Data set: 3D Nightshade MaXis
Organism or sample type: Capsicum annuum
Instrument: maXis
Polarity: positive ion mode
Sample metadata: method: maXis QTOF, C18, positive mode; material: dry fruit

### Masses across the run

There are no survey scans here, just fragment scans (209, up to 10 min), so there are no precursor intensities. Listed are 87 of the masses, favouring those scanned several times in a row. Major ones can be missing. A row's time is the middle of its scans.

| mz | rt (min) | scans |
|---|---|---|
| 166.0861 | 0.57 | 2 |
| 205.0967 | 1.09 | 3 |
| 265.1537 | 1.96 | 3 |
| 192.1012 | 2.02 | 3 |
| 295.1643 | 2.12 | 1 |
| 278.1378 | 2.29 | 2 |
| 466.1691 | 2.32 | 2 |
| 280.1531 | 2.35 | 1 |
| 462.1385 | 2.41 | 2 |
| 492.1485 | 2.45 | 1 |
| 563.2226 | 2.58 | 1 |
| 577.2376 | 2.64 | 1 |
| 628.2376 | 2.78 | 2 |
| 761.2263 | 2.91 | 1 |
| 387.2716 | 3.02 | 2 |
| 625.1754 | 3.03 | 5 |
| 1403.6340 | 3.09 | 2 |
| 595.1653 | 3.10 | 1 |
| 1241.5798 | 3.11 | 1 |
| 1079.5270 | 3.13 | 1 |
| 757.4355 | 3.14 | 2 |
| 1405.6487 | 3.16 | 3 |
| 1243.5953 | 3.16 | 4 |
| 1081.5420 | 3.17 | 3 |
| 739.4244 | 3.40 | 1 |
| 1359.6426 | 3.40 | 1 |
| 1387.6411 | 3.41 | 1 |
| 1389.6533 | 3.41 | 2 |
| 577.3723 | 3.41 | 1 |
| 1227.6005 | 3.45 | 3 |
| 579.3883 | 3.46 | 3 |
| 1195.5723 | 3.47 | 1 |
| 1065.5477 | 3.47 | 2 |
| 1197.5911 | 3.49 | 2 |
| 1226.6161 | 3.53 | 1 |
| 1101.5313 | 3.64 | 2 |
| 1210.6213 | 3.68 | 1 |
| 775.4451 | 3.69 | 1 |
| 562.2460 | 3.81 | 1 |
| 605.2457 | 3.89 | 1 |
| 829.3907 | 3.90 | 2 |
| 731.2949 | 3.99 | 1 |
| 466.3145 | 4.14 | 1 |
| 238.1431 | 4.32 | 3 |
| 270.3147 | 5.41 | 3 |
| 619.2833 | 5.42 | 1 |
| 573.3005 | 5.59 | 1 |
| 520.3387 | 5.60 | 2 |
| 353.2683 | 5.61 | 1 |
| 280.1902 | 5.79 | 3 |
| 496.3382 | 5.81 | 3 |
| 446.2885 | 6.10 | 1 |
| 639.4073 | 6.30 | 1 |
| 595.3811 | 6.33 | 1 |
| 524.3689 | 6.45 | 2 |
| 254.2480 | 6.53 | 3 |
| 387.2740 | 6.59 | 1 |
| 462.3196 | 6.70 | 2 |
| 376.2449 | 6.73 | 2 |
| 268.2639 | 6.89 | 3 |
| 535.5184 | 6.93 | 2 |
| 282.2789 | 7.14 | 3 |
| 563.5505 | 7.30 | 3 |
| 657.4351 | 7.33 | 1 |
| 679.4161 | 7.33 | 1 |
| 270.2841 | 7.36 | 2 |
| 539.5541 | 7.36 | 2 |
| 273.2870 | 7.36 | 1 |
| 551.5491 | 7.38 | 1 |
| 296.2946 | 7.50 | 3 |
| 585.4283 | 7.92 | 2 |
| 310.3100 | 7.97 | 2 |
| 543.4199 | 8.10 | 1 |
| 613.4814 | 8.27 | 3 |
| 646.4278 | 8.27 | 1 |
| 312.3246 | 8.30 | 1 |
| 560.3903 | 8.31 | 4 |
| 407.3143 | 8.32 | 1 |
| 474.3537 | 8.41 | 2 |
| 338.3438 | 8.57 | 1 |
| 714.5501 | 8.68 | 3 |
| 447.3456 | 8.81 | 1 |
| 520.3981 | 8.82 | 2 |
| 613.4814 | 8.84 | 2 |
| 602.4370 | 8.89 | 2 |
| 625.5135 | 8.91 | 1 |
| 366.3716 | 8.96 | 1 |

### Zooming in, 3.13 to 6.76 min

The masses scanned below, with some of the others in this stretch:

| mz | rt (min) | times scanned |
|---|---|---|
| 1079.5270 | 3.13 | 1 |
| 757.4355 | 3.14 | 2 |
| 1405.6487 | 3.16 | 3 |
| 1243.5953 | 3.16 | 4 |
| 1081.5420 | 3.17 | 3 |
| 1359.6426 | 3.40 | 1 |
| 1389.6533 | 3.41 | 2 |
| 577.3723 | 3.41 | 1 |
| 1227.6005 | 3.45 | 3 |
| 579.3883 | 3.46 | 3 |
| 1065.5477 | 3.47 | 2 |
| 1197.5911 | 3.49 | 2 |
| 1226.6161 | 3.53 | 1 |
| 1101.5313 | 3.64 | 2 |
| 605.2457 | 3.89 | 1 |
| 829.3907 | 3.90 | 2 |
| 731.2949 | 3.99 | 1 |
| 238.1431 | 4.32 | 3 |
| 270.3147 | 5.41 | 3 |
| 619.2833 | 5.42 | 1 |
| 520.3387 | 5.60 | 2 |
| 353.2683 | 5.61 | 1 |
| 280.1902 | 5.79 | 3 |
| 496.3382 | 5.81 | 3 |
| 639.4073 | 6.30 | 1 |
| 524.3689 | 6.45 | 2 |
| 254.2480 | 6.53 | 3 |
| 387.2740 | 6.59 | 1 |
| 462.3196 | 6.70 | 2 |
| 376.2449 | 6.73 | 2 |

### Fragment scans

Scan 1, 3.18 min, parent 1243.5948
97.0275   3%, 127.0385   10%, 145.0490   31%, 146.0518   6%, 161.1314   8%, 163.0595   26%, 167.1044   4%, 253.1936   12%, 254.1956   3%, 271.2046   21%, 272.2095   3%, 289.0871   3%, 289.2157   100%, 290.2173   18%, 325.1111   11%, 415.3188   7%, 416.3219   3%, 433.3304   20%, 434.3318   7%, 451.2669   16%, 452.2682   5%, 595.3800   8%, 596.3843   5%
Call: [M+H]+ of C57H94O29; a weak lead is CC1CCC2(OC1)OC1CC3C4CCC5CC(OC6OC(CO)C(O)C(OC7OC(CO)C(OC8OC(CO)C(O)C(OC9OC(CO)C(O)C(O)C9O)C8OC8OC(CO)C(O)C(O)C8O)C(O)C7O)C6O)C(O)CC5(C)C4CCC3(C)C1C2C or something close to it. Estimated probability 0.52. Likely class: Steroids and steroid derivatives.
Peak assignments:
127.0385 C6H7O3+
145.0490 C6H9O4+
161.1314 C12H17+
163.0595 C6H11O5+
253.1936 C19H25+
271.2046 C19H27O+
289.2157 C19H29O2+
325.1111 C12H21O10+
415.3188 C27H43O3+
433.3304 C27H45O4+
451.2669 C25H39O7+

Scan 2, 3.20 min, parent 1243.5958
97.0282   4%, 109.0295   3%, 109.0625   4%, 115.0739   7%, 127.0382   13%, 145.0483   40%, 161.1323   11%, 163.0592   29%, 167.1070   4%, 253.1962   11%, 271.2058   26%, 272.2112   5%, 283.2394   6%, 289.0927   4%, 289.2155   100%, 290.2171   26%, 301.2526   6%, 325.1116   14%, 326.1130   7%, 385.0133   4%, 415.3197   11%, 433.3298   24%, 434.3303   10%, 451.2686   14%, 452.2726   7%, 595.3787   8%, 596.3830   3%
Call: [M+H]+ of C57H94O29; a weak lead is CC1CCC2(OC1)OC1CC3C4CCC5CC(OC6OC(CO)C(O)C(OC7OC(CO)C(OC8OC(CO)C(O)C(OC9OC(CO)C(O)C(O)C9O)C8OC8OC(CO)C(O)C(O)C8O)C(O)C7O)C6O)C(O)CC5(C)C4CCC3(C)C1C2C or something close to it. Estimated probability 0.52. Likely class: Steroids and steroid derivatives.
Peak assignments:
97.0282 C5H5O2+
115.0739 C6H11O2+
127.0382 C6H7O3+
145.0483 C6H9O4+
161.1323 C12H17+
163.0592 C6H11O5+
167.1070 C10H15O2+
253.1962 C19H25+
271.2058 C19H27O+
283.2394 C21H31+
289.2155 C19H29O2+
301.2526 C21H33O+
325.1116 C12H21O10+
415.3197 C27H43O3+
433.3298 C27H45O4+
451.2686 C25H39O7+

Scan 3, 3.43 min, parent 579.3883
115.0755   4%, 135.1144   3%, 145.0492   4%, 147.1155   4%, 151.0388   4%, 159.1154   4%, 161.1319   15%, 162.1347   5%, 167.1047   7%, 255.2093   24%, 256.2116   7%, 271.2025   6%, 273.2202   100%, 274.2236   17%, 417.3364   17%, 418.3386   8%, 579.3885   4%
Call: [M+H]+ of C33H54O8; probably Timosaponin a1, CC1CCC2(OC1)OC1CC3C4CCC5CC(OC6OC(CO)C(O)C(O)C6O)CCC5(C)C4CCC3(C)C1C2C or a near isomer. Estimated probability 0.71.
Chance of each structure:
Timosaponin a1, CC1CCC2(OC1)OC1CC3C4CCC5CC(OC6OC(CO)C(O)C(O)C6O)CCC5(C)C4CCC3(C)C1C2C as [M+H]+ 0.20
Asparagoside B, CC(CCC1(O)OC2CC3C4CCC5CC(O)CCC5(C)C4CCC3(C)C2C1C)COC1OC(CO)C(O)C(O)C1O as [M+H-H2O]+ 0.07
something else 0.73
Peak assignments:
161.1319 C12H17+
255.2093 C19H27+
273.2202 C19H29O+
417.3364 C27H45O3+
579.3885 precursor

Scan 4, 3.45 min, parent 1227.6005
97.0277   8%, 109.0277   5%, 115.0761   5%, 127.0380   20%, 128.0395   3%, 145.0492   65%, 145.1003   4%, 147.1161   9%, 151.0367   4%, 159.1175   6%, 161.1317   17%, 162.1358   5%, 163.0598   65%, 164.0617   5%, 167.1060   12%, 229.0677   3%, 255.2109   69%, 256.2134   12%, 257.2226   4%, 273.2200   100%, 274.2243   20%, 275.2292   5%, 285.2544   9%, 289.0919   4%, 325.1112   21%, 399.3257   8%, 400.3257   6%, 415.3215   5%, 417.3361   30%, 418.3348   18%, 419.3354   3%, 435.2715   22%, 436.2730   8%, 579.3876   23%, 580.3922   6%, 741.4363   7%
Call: [M+H-H2O]+ of C57H96O29; a weak lead is CC(CCC1(O)OC2CC3C4CCC5CC(OC6OC(CO)C(OC7OC(CO)C(O)C(OC8OC(CO)C(O)C(O)C8O)C7OC7OC(CO)C(O)C(O)C7O)C(O)C6O)CCC5(C)C4CCC3(C)C2C1C)COC1OC(CO)C(O)C(O)C1O or something close to it. Estimated probability 0.52. Likely class: Steroids and steroid derivatives.
Peak assignments:
97.0277 C5H5O2+
109.0277 C6H5O2+
115.0761 C6H11O2+
127.0380 C6H7O3+
145.0492 C6H9O4+
145.1003 C11H13+
147.1161 C11H15+
159.1175 C12H15+
161.1317 C12H17+
163.0598 C6H11O5+
167.1060 C10H15O2+
255.2109 C19H27+
273.2200 C19H29O+
289.0919 C12H17O8+
325.1112 C12H21O10+
399.3257 C27H43O2+
415.3215 C27H43O3+
417.3361 C27H45O3+
435.2715 C25H39O6+
741.4363 C39H65O13+

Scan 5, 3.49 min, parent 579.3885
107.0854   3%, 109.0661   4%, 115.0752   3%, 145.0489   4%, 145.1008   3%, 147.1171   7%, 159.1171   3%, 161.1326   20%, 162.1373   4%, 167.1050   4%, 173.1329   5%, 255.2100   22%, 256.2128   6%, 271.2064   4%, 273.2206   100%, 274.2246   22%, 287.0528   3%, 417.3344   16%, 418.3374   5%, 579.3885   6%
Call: [M+H]+ of C33H54O8; probably Timosaponin a1, CC1CCC2(OC1)OC1CC3C4CCC5CC(OC6OC(CO)C(O)C(O)C6O)CCC5(C)C4CCC3(C)C1C2C or a near isomer. Estimated probability 0.71.
Chance of each structure:
Timosaponin a1, CC1CCC2(OC1)OC1CC3C4CCC5CC(OC6OC(CO)C(O)C(O)C6O)CCC5(C)C4CCC3(C)C1C2C as [M+H]+ 0.20
Asparagoside B, CC(CCC1(O)OC2CC3C4CCC5CC(O)CCC5(C)C4CCC3(C)C2C1C)COC1OC(CO)C(O)C(O)C1O as [M+H-H2O]+ 0.07
something else 0.73
Peak assignments:
145.0489 C6H9O4+
147.1171 C11H15+
161.1326 C12H17+
167.1050 C10H15O2+
173.1329 C13H17+
255.2100 C19H27+
273.2206 C19H29O+
417.3344 C27H45O3+
579.3885 precursor

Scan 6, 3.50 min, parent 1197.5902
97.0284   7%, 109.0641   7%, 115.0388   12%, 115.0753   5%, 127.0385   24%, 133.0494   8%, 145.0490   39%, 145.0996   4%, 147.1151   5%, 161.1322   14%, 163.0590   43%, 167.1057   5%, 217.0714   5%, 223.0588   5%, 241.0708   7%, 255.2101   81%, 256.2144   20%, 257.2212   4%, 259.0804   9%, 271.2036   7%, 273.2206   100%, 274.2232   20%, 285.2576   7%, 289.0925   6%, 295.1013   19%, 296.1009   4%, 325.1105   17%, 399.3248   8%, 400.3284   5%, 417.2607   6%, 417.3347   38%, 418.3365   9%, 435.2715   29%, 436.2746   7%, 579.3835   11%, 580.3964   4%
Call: Best ion formula, uncertain: C56H91O27+. Estimated probability 0.87. Likely class: Steroids and steroid derivatives. The selected precursor is its M+2 isotope peak.

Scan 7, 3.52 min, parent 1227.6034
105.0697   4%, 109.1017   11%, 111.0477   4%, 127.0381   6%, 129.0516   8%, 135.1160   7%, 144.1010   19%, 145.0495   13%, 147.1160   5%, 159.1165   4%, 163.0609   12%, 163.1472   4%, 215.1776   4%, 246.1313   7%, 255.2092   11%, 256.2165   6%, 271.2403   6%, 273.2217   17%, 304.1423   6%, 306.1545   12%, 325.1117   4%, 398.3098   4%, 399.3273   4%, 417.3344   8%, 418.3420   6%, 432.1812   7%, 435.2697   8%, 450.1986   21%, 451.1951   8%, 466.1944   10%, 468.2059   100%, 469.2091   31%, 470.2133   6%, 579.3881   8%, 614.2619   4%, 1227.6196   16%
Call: Best ion formula, uncertain: C57H95O28+. Estimated probability 0.80. Likely class: Steroids and steroid derivatives.
Chance of each structure for C57H94O28 [M+H]+:
Polianthoside c, CC1CCC2(OC1)OC1CC3C4CCC5CC(OC6OC(CO)C(OC7OC(CO)C(O)C(OC8OC(CO)C(O)C(O)C8O)C7OC7OC(CO)C(O)C(OC8OC(CO)C(O)C(O)C8O)C7O)C(O)C6O)CCC5(C)C4CCC3(C)C1C2C 0.06
Trigoneoside XIIIa, CC(CCC1(O)OC2CC3C4CC=C5CC(OC6OC(CO)C(OC7OC(CO)C(O)C(OC8OC(CO)C(O)C(O)C8O)C7O)C(O)C6OC6OC(C)C(O)C(O)C6O)CCC5(C)C4CCC3(C)C2C1C)COC1OC(CO)C(O)C(O)C1O 0.04
CC1CCC2(OC1)OC1CC3C4CCC5CC(OC6OC(CO)C(OC7OC(CO)C(O)C(OC8OC(CO)C(OC9OC(C)C(O)C(O)C9O)C(O)C8O)C7OC7OC(CO)C(O)C(O)C7O)C(O)C6O)C(O)CC5(C)C4CCC3(C)C1C2C 0.04
CC(CCC1(O)OC2CC3C4CC=C5CC(OC6OC(CO)C(OC7OC(CO)C(O)C(OC8OC(C)C(O)C(O)C8O)C7OC7OC(CO)C(O)C(O)C7O)C(O)C6O)CCC5(C)C4CCC3(C)C2C1C)COC1OC(CO)C(O)C(O)C1O 0.04
CC1CCC2(OC1)OC1CC3C4CCC5CC(OC6OC(CO)C(OC7OC(CO)C(OC8OC(C)C(O)C(O)C8O)C(O)C7O)C(O)C6OC6OC(CO)C(O)C(OC7OC(CO)C(O)C(O)C7O)C6O)C(O)CC5(C)C4CCC3(C)C1C2C 0.04
something else 0.78
Peak assignments:
109.1017 C8H13+
127.0381 C6H7O3+
135.1160 C10H15+
145.0495 C6H9O4+
147.1160 C11H15+
163.0609 C6H11O5+
163.1472 C12H19+
215.1776 C16H23+
255.2092 C19H27+
271.2403 C20H31+
273.2217 C19H29O+
325.1117 C12H21O10+
417.3344 C27H45O3+
451.1951 C23H31O9+

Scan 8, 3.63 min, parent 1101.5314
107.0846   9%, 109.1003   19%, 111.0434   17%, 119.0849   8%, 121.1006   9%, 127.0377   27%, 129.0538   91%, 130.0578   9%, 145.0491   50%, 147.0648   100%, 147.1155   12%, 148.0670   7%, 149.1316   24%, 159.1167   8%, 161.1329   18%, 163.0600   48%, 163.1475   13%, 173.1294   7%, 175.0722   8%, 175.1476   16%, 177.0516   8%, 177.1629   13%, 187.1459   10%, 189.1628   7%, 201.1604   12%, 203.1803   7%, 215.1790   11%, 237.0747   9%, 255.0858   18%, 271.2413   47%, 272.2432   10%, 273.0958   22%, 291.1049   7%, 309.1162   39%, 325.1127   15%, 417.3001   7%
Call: C50H85O26+; most likely C50H84O26 as [M+H]+. No structure assigned. Estimated probability 0.96. Likely class: Prenol lipids.
Chance of each structure for C50H84O26 [M+H]+:
C=CC(C)(CCC=C(C)CCC=C(C)CCC=C(C)COC1OC(COC2OC(C)C(O)C(O)C2O)C(O)C(O)C1OC1OC(CO)C(O)C(O)C1O)OC1OC(CO)C(O)C(O)C1OC1OC(CO)C(O)C(O)C1O 0.20
Capsianoside III, C=CC(C)(CCC=C(C)CCC=C(C)CCC=C(C)COC1OC(CO)C(O)C(O)C1OC1OC(COC2OC(C)C(O)C(O)C2O)C(O)C(O)C1O)OC1OC(CO)C(O)C(O)C1OC1OC(CO)C(O)C(O)C1O 0.17
C=CC(C)(CCC=C(C)CCC=C(C)CCC=C(C)COC1OC(COC2OC(C)C(O)C(O)C2O)C(O)C(O)C1OC1OC(CO)C(O)C(O)C1O)OC1OC(CO)C(OC2OC(CO)C(O)C(O)C2O)C(O)C1O 0.05
C=CC(C)(CCC=C(C)CCC=C(C)C(O)CC=C(C)COC1OC(COC2OC(C)C(O)C(O)C2O)C(OC2OC(C)C(O)C(O)C2O)C(O)C1O)OC1OC(CO)C(O)C(O)C1OC1OC(CO)C(O)C(O)C1O 0.04
something else 0.54
Peak assignments:
107.0846 C8H11+
109.1003 C8H13+
111.0434 C6H7O2+
119.0849 C9H11+
121.1006 C9H13+
127.0377 C6H7O3+
129.0538 C6H9O3+
145.0491 C6H9O4+
147.0648 C6H11O4+
147.1155 C11H15+
149.1316 C11H17+
159.1167 C12H15+
161.1329 C12H17+
163.0600 C6H11O5+
163.1475 C12H19+
175.1476 C13H19+
177.1629 C13H21+
189.1628 C14H21+
203.1803 C15H23+
215.1790 C16H23+
237.0747 C12H13O5+
255.0858 C12H15O6+
271.2413 C20H31+
273.0958 C12H17O7+
291.1049 C12H19O8+
309.1162 C12H21O9+
325.1127 C12H21O10+
417.3001 C26H41O4+

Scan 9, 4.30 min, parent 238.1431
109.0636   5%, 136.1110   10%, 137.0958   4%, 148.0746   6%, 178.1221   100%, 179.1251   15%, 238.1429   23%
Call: C13H20NO3+; most likely C13H19NO3 as [M+H]+. No structure assigned. Estimated probability 0.86.
Peak assignments:
109.0636 C7H9O+
136.1110 C9H14N+
148.0746 C9H10NO+
178.1221 C11H16NO+
238.1429 precursor

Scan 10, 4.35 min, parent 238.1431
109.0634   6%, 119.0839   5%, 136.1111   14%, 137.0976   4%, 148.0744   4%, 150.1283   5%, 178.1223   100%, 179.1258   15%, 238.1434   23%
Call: C13H20NO3+; most likely C13H19NO3 as [M+H]+. No structure assigned. Estimated probability 0.86.
Peak assignments:
109.0634 C7H9O+
119.0839 C9H11+
136.1111 C9H14N+
148.0744 C9H10NO+
150.1283 C10H16N+
178.1223 C11H16NO+
238.1434 precursor

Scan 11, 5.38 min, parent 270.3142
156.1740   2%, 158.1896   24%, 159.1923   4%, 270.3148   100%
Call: [M]+ of C18H40N, probably Dimethyldioctylammonium, CCCCCCCC[N+](C)(C)CCCCCCCC. Estimated probability 0.83. Likely class: Organonitrogen compounds.
Chance of each structure for C18H40N [M]+:
Dimethyldioctylammonium, CCCCCCCC[N+](C)(C)CCCCCCCC 0.83
something else 0.17
Peak assignments:
156.1740 C10H22N+
158.1896 C10H24N+
270.3148 precursor

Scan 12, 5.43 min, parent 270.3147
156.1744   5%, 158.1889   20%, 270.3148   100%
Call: Tentatively Dimethyldioctylammonium, CCCCCCCC[N+](C)(C)CCCCCCCC (C18H40N, [M]+). Estimated probability 0.61. Likely class: Organonitrogen compounds.
Chance of each structure for C18H40N [M]+:
Dimethyldioctylammonium, CCCCCCCC[N+](C)(C)CCCCCCCC 0.61
something else 0.39
Peak assignments:
156.1744 C10H22N+
158.1889 C10H24N+
270.3148 precursor

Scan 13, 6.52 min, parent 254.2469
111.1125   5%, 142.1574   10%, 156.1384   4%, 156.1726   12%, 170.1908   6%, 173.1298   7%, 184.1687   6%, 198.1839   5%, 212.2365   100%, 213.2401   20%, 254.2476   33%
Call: C16H32NO+; most likely C16H31NO as [M+H]+. No structure assigned. Estimated probability 0.74.
Peak assignments:
142.1574 C9H20N+
156.1384 C9H18NO+
170.1908 C11H24N+
184.1687 C11H22NO+
198.1839 C12H24NO+
212.2365 C14H30N+
254.2476 precursor

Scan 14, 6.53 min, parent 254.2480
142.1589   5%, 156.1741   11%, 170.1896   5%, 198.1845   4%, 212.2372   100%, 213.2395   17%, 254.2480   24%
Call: C16H32NO+; most likely C16H31NO as [M+H]+. No structure assigned. Estimated probability 0.74.
Peak assignments:
142.1589 C9H20N+
156.1741 C10H22N+
170.1896 C11H24N+
212.2372 C14H30N+
254.2480 precursor

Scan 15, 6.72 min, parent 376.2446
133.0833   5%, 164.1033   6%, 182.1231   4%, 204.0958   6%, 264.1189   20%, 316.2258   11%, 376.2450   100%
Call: C20H35NNaO4+; most likely C20H35NO4 as [M+Na]+. No structure assigned. Estimated probability 0.73.
Peak assignments:
164.1033 C8H15NNaO+
264.1189 C12H19NNaO4+
376.2450 precursor

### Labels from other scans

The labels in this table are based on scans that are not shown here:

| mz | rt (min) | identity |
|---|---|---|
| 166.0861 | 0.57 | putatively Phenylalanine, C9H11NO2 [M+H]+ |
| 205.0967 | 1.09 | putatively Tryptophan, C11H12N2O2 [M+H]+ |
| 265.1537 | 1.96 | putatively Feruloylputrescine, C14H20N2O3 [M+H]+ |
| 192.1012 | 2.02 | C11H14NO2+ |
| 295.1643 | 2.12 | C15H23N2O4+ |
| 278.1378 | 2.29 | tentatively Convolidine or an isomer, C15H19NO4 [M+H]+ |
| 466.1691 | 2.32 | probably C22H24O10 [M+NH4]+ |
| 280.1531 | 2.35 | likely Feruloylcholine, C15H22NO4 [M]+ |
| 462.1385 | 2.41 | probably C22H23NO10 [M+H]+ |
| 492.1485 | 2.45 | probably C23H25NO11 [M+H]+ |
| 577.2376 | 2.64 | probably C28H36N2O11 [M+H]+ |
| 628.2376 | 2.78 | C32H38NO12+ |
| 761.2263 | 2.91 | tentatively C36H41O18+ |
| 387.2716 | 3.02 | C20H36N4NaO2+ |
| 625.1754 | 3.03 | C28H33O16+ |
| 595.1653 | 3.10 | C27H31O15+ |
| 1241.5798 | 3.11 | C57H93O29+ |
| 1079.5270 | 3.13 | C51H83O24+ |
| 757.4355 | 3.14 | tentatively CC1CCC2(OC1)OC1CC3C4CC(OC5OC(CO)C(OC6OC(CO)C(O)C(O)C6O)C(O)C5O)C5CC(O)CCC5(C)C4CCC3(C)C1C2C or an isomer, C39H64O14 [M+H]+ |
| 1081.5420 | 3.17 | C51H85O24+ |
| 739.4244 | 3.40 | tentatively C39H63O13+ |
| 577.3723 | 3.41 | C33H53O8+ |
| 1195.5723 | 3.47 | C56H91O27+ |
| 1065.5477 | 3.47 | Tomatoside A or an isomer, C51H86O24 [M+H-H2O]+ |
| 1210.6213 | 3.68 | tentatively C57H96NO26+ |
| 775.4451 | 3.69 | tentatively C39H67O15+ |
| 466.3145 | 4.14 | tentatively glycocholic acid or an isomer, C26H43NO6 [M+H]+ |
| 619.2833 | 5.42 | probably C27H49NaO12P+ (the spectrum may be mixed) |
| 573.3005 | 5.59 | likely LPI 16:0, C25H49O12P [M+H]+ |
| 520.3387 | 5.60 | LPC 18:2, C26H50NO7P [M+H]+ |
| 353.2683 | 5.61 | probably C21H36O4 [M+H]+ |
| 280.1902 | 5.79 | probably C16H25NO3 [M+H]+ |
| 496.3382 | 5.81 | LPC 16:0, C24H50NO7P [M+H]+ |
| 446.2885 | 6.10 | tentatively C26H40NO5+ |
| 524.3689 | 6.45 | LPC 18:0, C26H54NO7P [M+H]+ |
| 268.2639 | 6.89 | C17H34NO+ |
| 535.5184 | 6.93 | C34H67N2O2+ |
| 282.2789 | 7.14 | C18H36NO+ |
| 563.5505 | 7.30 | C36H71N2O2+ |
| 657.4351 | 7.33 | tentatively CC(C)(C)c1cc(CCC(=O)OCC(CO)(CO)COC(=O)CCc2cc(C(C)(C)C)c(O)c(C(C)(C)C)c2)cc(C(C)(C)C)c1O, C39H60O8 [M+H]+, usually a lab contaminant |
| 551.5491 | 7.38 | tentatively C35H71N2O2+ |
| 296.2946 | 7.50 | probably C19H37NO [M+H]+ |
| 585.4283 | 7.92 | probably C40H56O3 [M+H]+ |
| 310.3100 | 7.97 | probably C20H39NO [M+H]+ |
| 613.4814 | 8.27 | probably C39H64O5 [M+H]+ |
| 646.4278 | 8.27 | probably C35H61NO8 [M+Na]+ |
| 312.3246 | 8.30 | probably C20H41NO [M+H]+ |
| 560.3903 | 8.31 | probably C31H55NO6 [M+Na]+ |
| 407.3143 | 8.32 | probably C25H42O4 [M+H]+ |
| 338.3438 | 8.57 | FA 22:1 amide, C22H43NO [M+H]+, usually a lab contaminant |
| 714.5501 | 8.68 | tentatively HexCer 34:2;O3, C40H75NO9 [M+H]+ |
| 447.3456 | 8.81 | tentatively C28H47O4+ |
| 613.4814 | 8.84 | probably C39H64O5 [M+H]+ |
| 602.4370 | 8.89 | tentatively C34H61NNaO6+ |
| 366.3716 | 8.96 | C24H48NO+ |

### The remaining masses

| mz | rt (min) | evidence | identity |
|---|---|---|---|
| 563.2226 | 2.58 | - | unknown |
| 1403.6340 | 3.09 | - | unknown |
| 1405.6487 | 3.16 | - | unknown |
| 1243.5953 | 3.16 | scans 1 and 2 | tentatively CC1CCC2(OC1)OC1CC3C4CCC5CC(OC6OC(CO)C(O)C(OC7OC(CO)C(OC8OC(CO)C(O)C(OC9OC(CO)C(O)C(O)C9O)C8OC8OC(CO)C(O)C(O)C8O)C(O)C7O)C6O)C(O)CC5(C)C4CCC3(C)C1C2C or an isomer, C57H94O29 [M+H]+ |
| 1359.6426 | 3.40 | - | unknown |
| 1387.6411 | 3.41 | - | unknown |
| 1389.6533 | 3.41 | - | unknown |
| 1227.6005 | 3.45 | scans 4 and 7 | tentatively CC(CCC1(O)OC2CC3C4CCC5CC(OC6OC(CO)C(OC7OC(CO)C(O)C(OC8OC(CO)C(O)C(O)C8O)C7OC7OC(CO)C(O)C(O)C7O)C(O)C6O)CCC5(C)C4CCC3(C)C2C1C)COC1OC(CO)C(O)C(O)C1O or an isomer, C57H96O29 [M+H-H2O]+ |
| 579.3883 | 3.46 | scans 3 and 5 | likely Timosaponin a1 or an isomer, C33H54O8 [M+H]+ |
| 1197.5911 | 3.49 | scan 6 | perhaps an isotope peak of C56H91O27+ |
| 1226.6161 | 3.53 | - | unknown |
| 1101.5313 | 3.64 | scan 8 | probably C50H84O26 [M+H]+ |
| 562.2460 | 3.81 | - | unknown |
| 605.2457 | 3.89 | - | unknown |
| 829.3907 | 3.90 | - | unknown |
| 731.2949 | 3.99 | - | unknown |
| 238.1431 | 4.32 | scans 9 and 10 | probably C13H19NO3 [M+H]+ |
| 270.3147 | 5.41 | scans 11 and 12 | likely Dimethyldioctylammonium, C18H40N [M]+, usually a lab contaminant |
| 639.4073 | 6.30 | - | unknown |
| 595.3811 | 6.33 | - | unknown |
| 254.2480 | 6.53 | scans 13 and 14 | probably C16H31NO [M+H]+ |
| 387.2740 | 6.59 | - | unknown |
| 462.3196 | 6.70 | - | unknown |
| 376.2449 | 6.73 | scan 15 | probably C20H35NO4 [M+Na]+ |
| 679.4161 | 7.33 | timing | probably [M+Na]+ of the molecule that gives 657.4351 (C39H60O8), usually a lab contaminant |
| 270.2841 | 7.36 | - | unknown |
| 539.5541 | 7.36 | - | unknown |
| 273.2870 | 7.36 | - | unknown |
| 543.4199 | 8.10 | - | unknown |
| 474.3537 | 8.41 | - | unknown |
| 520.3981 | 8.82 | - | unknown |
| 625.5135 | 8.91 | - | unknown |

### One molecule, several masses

- At 7.33 min, 2 masses probably come from one molecule, tentatively CC(C)(C)c1cc(CCC(=O)OCC(CO)(CO)COC(=O)CCc2cc(C(C)(C)C)c(O)c(C(C)(C)C)c2)cc(C(C)(C)C)c1O (C39H60O8), usually a lab contaminant: 657.4351 [M+H]+ and 679.4161 [M+Na]+.